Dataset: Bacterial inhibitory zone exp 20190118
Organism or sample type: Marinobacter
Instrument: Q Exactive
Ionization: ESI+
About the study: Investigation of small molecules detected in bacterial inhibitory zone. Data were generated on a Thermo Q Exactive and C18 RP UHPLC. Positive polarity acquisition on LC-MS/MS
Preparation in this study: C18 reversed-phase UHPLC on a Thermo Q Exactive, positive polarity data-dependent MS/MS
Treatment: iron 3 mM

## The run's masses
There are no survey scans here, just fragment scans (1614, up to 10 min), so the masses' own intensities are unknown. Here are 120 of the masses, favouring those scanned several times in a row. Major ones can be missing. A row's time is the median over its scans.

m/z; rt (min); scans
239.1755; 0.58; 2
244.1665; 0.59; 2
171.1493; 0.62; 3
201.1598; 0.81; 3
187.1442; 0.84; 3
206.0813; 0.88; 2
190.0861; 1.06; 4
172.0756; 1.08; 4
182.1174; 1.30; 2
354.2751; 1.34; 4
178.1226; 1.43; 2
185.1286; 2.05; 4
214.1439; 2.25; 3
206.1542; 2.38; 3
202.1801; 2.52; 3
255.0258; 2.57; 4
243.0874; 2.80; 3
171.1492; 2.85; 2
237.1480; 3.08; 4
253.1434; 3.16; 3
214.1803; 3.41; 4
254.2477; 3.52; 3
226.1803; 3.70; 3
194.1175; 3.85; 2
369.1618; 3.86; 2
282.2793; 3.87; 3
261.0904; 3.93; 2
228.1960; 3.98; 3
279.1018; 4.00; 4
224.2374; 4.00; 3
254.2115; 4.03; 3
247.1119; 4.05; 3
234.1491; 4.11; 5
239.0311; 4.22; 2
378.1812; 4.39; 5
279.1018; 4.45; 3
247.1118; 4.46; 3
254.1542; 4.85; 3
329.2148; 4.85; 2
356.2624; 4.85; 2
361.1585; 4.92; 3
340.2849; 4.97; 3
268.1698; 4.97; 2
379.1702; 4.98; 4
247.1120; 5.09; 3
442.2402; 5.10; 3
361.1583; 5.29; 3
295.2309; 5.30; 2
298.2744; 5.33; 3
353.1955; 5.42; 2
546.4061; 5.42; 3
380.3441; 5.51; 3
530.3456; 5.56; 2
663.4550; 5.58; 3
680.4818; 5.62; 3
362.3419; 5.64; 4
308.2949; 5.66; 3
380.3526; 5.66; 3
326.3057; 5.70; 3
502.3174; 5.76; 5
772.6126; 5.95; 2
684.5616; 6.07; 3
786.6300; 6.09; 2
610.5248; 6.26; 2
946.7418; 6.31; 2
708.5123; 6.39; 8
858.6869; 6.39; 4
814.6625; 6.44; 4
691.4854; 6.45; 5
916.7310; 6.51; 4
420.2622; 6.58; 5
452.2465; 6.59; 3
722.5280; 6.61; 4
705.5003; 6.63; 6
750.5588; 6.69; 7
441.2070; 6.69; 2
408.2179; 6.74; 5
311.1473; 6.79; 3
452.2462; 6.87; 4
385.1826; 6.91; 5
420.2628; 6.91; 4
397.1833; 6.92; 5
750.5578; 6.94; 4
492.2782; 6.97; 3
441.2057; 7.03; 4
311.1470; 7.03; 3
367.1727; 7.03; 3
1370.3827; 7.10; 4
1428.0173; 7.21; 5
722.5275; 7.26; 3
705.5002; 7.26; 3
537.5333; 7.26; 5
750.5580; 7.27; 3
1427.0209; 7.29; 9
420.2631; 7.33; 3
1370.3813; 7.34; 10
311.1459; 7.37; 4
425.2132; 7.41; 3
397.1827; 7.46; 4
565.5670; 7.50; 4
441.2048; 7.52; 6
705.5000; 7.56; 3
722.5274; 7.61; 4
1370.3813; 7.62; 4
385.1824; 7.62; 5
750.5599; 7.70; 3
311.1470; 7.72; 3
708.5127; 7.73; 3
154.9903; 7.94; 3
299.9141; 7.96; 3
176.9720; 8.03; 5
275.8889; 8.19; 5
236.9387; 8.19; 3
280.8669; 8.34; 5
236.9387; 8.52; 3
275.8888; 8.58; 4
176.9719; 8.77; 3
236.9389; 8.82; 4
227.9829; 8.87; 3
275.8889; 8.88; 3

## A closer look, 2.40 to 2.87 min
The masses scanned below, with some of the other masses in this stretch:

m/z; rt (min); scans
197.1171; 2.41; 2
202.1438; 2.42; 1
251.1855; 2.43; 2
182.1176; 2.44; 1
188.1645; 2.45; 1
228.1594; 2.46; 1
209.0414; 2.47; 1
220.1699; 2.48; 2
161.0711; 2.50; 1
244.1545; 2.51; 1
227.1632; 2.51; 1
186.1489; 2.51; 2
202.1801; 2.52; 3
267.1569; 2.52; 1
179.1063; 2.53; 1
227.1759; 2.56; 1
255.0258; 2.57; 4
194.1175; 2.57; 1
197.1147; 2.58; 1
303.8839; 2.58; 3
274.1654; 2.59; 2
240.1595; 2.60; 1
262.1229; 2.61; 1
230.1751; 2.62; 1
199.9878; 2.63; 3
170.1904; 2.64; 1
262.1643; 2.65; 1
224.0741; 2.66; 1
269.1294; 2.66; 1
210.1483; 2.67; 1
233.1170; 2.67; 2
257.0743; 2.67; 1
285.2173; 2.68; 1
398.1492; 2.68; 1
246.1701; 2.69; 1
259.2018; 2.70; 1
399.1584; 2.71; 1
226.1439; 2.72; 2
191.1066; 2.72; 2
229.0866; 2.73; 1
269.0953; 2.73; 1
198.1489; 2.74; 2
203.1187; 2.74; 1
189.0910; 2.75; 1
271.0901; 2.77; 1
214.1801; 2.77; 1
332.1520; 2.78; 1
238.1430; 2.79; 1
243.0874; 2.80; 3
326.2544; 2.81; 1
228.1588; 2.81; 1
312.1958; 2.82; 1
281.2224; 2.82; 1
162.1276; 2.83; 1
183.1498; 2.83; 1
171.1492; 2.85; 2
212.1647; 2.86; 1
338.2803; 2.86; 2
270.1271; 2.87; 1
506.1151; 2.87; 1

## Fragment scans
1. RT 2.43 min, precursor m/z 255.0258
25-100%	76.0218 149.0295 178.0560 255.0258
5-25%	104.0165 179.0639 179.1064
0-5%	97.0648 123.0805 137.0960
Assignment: Fragment formulas: 179.0639 C9H11N2S+, 104.0165 C3H6NOS+, 97.0648 C6H9O+, 76.0218 C2H6NS+. Ion formula probably C10H11N2O2S2+. Estimated probability 0.76.

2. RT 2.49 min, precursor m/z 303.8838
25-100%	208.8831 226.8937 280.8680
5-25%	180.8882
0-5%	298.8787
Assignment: Likely inorganic or metal-containing ion. Estimated probability 0.80.

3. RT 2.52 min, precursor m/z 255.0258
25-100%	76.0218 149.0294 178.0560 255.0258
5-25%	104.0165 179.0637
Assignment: Assigned ions: 179.0637 C9H11N2S+, 76.0218 C2H6NS+. Ion formula probably C10H11N2O2S2+. Estimated probability 0.76.

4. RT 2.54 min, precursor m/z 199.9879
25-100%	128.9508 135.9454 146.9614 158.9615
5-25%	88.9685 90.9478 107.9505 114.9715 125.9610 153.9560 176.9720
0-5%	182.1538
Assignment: Likely inorganic or metal-containing ion. Estimated probability 0.80.

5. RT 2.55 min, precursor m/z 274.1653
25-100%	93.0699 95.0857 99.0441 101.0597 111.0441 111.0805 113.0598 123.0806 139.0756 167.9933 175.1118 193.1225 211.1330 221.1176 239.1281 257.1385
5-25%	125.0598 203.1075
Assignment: Assigned product ions: 239.1281 C13H19O4+, 111.0805 C7H11O+. Composition C13H24NO5+; not identified further. Estimated probability 1.00.

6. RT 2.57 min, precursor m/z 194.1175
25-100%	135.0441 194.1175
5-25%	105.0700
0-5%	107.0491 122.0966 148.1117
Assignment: Fragments: 135.0441 C8H7O2+, 122.0966 C8H12N+, 105.0700 C8H9+. Composition C11H16NO2+; not identified further. Estimated probability 1.00.
Candidates for C11H16NO2 [M]+, with the chance of each: (4-carboxyphenyl)methyl-trimethylazanium, C[N+](C)(C)Cc1ccc(C(=O)O)cc1 27%; not listed 73%

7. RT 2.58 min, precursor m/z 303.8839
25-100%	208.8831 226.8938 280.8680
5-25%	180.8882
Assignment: Likely inorganic or metal-containing ion. Estimated probability 0.80.

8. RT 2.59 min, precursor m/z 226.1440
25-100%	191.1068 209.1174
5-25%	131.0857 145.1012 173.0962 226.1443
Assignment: Assigned product ions: 209.1174 C12H17O3+, 191.1068 C12H15O2+. C12H20NO3+; most likely C12H16O3 as [M+NH4]+. No structure assigned. Estimated probability 0.94.
Candidates for C12H16O3 [M+NH4]+, with the chance of each: Coronafacic acid, CCC1C=C(C(=O)O)C2CCC(=O)C2C1 10%; not listed 90%

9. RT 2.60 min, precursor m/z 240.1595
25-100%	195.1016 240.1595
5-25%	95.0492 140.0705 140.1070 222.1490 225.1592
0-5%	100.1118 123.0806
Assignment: Peaks explained: 222.1490 C13H20NO2+, 195.1016 C11H15O3+, 140.1070 C8H14NO+, 140.0705 C7H10NO2+. Composition C13H22NO3+; not identified further. Estimated probability 0.99.

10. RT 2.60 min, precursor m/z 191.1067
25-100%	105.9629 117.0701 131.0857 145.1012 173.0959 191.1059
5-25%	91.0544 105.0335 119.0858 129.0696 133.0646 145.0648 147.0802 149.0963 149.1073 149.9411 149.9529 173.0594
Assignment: Elutes with scan 8, and the two masses fit one molecule, C12H16O3, as [M+NH4]+ there and [M+H-H2O]+ here. The ion is then C12H15O2+.

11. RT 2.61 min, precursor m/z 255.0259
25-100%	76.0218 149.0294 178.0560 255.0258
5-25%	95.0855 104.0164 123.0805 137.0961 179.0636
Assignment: Assigned product ions: 179.0636 C9H11N2S+, 104.0164 C3H6NOS+, 95.0855 C7H11+, 76.0218 C2H6NS+. Ion formula probably C10H11N2O2S2+. Estimated probability 0.76.

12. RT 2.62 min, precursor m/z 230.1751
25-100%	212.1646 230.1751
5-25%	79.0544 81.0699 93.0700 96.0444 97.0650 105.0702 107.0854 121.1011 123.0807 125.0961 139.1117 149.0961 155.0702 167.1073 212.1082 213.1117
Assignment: Peaks explained: 212.1646 C12H22NO2+, 96.0444 C5H6NO+. Composition C12H24NO3+; not identified further. Estimated probability 0.98.

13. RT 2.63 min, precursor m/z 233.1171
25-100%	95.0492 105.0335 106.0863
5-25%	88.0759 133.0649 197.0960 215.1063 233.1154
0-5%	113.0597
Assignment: Neutral losses: H2O to 215.1063. Fragments: 105.0335 C7H5O+, 95.0492 C6H7O+. C14H17O3+; most likely C14H16O3 as [M+H]+. No structure assigned. Estimated probability 0.84. Likely class: Organooxygen compounds.

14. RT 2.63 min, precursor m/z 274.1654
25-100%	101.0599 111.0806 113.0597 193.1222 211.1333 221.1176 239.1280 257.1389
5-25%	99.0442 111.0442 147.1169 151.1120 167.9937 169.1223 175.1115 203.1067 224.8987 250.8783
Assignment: Fragments: 239.1280 C13H19O4+, 193.1222 C12H17O2+, 113.0597 C6H9O2+. C13H24NO5+; most likely C13H20O5 as [M+NH4]+. No structure assigned. Estimated probability 0.96.
Candidates for C13H20O5 [M+NH4]+, with the chance of each: CC1CC(C)(C2OC(=O)C(C)C(O)C2C)OC1=O 26%; CC(=O)C1(C)CC2(O)CC(C)(C(C)=O)OC2(C)O1 8%; not listed 66%

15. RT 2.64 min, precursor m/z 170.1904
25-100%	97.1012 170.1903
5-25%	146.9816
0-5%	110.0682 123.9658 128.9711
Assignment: Composition C11H24N+; not identified further. Estimated probability 0.99.

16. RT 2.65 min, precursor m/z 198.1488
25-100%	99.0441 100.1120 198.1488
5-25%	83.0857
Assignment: Fragments: 100.1120 C6H14N+, 99.0441 C5H7O2+, 83.0857 C6H11+. Composition C11H20NO2+; not identified further. Estimated probability 1.00.

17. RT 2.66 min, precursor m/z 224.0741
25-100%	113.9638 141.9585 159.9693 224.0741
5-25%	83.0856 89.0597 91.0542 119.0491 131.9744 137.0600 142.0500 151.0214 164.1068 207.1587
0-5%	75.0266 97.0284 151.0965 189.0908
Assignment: Low-mass fragments fit 164.1068 C10H14NO+, 137.0600 C8H9O2+, 97.0284 C5H5O2+, 91.0542 C7H7+, 83.0856 C6H11+. Possible markers: 91.0542 (benzyl or tropylium). No formula scored well. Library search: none.

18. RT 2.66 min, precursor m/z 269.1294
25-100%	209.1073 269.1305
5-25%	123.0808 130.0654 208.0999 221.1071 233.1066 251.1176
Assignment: Neutral losses: C2H4O2 to 209.1073. Low-mass fragments fit 130.0654 C9H8N+. Ranked ion formulas (unconfirmed): C16H17N2O2+, score 0.70. The first would be C16H16N2O2 as [M+H]+. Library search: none.

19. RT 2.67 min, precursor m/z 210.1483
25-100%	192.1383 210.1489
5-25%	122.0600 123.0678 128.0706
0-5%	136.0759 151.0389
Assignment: Neutral losses: H2O to 192.1383. Fragments: 192.1383 C12H18NO+, 136.0759 C8H10NO+, 128.0706 C6H10NO2+, 122.0600 C7H8NO+. Ion formula probably C12H20NO2+. Estimated probability 0.62.

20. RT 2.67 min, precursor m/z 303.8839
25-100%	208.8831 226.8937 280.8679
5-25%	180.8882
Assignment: Likely inorganic or metal-containing ion. Estimated probability 0.80.

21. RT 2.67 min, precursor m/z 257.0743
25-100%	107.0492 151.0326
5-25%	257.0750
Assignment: Peaks explained: 151.0326 C7H7N2S+, 107.0492 C7H7O+. C14H13N2OS+; most likely C14H12N2OS as [M+H]+. No structure assigned. Estimated probability 0.99.
Candidates for C14H12N2OS [M+H]+, with the chance of each: 2-[(1,3-benzothiazol-2-ylamino)methyl]phenol, Oc1ccccc1CNc1nc2ccccc2s1 29%; 2-(1H-benzimidazol-2-ylsulfanylmethyl)phenol, Oc1ccccc1CSc1nc2ccccc2[nH]1 3%; not listed 68%

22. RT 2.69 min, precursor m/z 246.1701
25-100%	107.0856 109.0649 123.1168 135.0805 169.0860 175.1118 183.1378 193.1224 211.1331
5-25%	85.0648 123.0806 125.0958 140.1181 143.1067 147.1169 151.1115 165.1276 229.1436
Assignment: Composition C12H24NO4+; not identified further. Estimated probability 1.00.

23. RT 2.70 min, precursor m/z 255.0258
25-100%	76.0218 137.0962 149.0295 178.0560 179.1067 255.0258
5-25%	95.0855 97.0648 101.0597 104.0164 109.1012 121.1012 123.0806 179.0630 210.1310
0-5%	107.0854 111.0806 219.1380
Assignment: Ion formula probably C10H11N2O2S2+. Estimated probability 0.76.

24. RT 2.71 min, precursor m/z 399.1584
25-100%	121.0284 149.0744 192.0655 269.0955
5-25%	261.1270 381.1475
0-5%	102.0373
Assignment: Peaks explained: 269.0955 C12H17N2O3S+, 192.0655 C10H10NO3+, 149.0744 C5H13N2OS+, 121.0284 C7H5O2+. C18H27N2O6S+; most likely C18H26N2O6S as [M+H]+. No structure assigned. Estimated probability 1.00.
Candidates for C18H26N2O6S [M+H]+, with the chance of each: CC(C)(CO)C(O)C(=O)NCCC(=O)NCCSC(=O)c1ccc(O)cc1 (in silico) 10%; CC(C)(CO)C(O)C(=O)NCCC(=O)NCCSC(=O)c1ccccc1O (in silico) 6%; not listed 84%

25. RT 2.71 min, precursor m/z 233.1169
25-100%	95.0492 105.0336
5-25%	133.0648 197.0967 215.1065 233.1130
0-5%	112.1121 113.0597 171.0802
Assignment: Peaks explained: 215.1065 C14H15O2+, 133.0648 C9H9O+, 105.0336 C7H5O+, 95.0492 C6H7O+. Composition C14H17O3+; not identified further. Estimated probability 1.00. Likely class: Organooxygen compounds.

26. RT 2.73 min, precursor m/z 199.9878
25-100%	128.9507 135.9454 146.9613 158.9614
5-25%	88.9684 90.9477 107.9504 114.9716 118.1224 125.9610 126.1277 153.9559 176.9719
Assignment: Likely inorganic or metal-containing ion. Estimated probability 0.80.

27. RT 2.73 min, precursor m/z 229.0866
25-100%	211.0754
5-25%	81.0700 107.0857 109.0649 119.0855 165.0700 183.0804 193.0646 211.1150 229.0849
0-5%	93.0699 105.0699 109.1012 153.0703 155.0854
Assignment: Fragments: 211.0754 C14H11O2+, 193.0646 C14H9O+, 183.0804 C13H11O+, 165.0700 C13H9+, 109.0649 C7H9O+, 81.0700 C6H9+. C14H13O3+; most likely C14H12O3 as [M+H]+. No structure assigned. Estimated probability 0.90.

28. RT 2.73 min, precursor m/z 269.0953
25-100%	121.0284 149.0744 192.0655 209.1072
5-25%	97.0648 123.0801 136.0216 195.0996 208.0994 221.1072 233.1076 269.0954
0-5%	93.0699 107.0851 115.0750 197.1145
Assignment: Peaks explained: 192.0655 C10H10NO3+, 149.0744 C5H13N2OS+, 136.0216 C7H6NS+, 121.0284 C7H5O2+, 97.0648 C6H9O+, 93.0699 C7H9+. C12H17N2O3S+; most likely C12H16N2O3S as [M+H]+. No structure assigned. Estimated probability 0.82.

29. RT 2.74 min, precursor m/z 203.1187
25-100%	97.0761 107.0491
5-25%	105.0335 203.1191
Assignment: Peaks explained: 107.0491 C7H7O+, 105.0335 C7H5O+, 97.0761 C5H9N2+. C12H15N2O+; most likely C12H14N2O as [M+H]+. No structure assigned. Estimated probability 0.89.

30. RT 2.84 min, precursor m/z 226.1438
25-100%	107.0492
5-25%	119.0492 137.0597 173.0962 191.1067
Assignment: Peaks explained: 137.0597 C8H9O2+, 107.0492 C7H7O+. Composition C12H20NO3+; not identified further. Estimated probability 1.00.

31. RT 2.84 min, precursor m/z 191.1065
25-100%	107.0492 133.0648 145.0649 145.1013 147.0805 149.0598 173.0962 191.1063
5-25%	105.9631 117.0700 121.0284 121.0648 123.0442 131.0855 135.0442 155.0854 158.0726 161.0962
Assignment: This mass peaks at the same time as that of scan 8, and together they fit one molecule, C12H16O3, as [M+NH4]+ there and [M+H-H2O]+ here. That would make the ion C12H15O2+.

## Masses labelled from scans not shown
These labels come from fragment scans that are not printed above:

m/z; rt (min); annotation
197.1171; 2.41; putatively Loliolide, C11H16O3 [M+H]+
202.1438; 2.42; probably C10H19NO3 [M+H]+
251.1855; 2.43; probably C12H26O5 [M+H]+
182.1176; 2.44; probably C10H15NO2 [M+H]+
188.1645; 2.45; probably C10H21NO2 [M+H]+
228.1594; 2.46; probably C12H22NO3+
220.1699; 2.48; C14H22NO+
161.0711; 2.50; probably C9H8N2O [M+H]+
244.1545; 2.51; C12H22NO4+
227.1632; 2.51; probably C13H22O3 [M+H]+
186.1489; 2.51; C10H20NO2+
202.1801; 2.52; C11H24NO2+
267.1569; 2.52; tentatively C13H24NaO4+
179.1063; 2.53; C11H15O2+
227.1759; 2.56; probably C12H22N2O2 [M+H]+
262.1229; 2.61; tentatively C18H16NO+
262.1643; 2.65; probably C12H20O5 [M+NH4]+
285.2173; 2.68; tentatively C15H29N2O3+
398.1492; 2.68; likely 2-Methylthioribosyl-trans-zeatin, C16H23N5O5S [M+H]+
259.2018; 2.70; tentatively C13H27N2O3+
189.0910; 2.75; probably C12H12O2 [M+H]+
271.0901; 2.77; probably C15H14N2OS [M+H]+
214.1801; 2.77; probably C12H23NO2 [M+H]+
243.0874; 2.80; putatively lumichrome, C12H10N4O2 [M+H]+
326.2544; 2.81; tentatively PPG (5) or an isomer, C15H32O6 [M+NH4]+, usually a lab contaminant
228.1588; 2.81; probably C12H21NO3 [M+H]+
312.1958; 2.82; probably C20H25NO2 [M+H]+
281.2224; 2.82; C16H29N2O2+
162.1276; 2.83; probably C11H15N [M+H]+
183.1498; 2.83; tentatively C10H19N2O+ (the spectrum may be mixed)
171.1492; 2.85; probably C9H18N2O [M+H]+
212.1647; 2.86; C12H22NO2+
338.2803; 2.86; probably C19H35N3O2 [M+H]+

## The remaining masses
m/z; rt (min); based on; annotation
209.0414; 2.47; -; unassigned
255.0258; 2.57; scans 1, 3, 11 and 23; tentatively C10H11N2O2S2+
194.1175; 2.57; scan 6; C11H16NO2+
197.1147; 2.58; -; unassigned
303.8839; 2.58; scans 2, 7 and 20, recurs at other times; probably an inorganic or metal-containing ion (perhaps background, or a peak's tail)
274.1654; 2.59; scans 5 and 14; probably C13H20O5 [M+NH4]+
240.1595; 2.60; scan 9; C13H22NO3+
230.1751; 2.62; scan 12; C12H24NO3+
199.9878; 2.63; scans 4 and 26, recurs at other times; probably an inorganic or metal-containing ion (perhaps background, or a peak's tail)
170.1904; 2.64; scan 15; C11H24N+
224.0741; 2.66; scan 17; unassigned
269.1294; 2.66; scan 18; unassigned
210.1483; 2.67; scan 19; tentatively C12H20NO2+
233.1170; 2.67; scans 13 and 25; probably C14H16O3 [M+H]+
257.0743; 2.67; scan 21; probably C14H12N2OS [M+H]+
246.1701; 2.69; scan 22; C12H24NO4+
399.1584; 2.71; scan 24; probably C18H26N2O6S [M+H]+
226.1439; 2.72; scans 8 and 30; probably C12H16O3 [M+NH4]+
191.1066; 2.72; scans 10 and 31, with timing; probably [M+H-H2O]+ of the molecule that gives 226.1439 (C12H16O3)
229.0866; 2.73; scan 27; probably C14H12O3 [M+H]+
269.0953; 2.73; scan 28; probably C12H16N2O3S [M+H]+
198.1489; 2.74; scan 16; C11H20NO2+
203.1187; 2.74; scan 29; probably C12H14N2O [M+H]+
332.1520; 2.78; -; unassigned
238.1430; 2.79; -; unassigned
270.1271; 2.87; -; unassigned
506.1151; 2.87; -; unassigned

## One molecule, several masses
- At 2.72 min, 2 masses probably come from one molecule, C12H16O3: 226.1439 [M+NH4]+ and 191.1066 [M+H-H2O]+.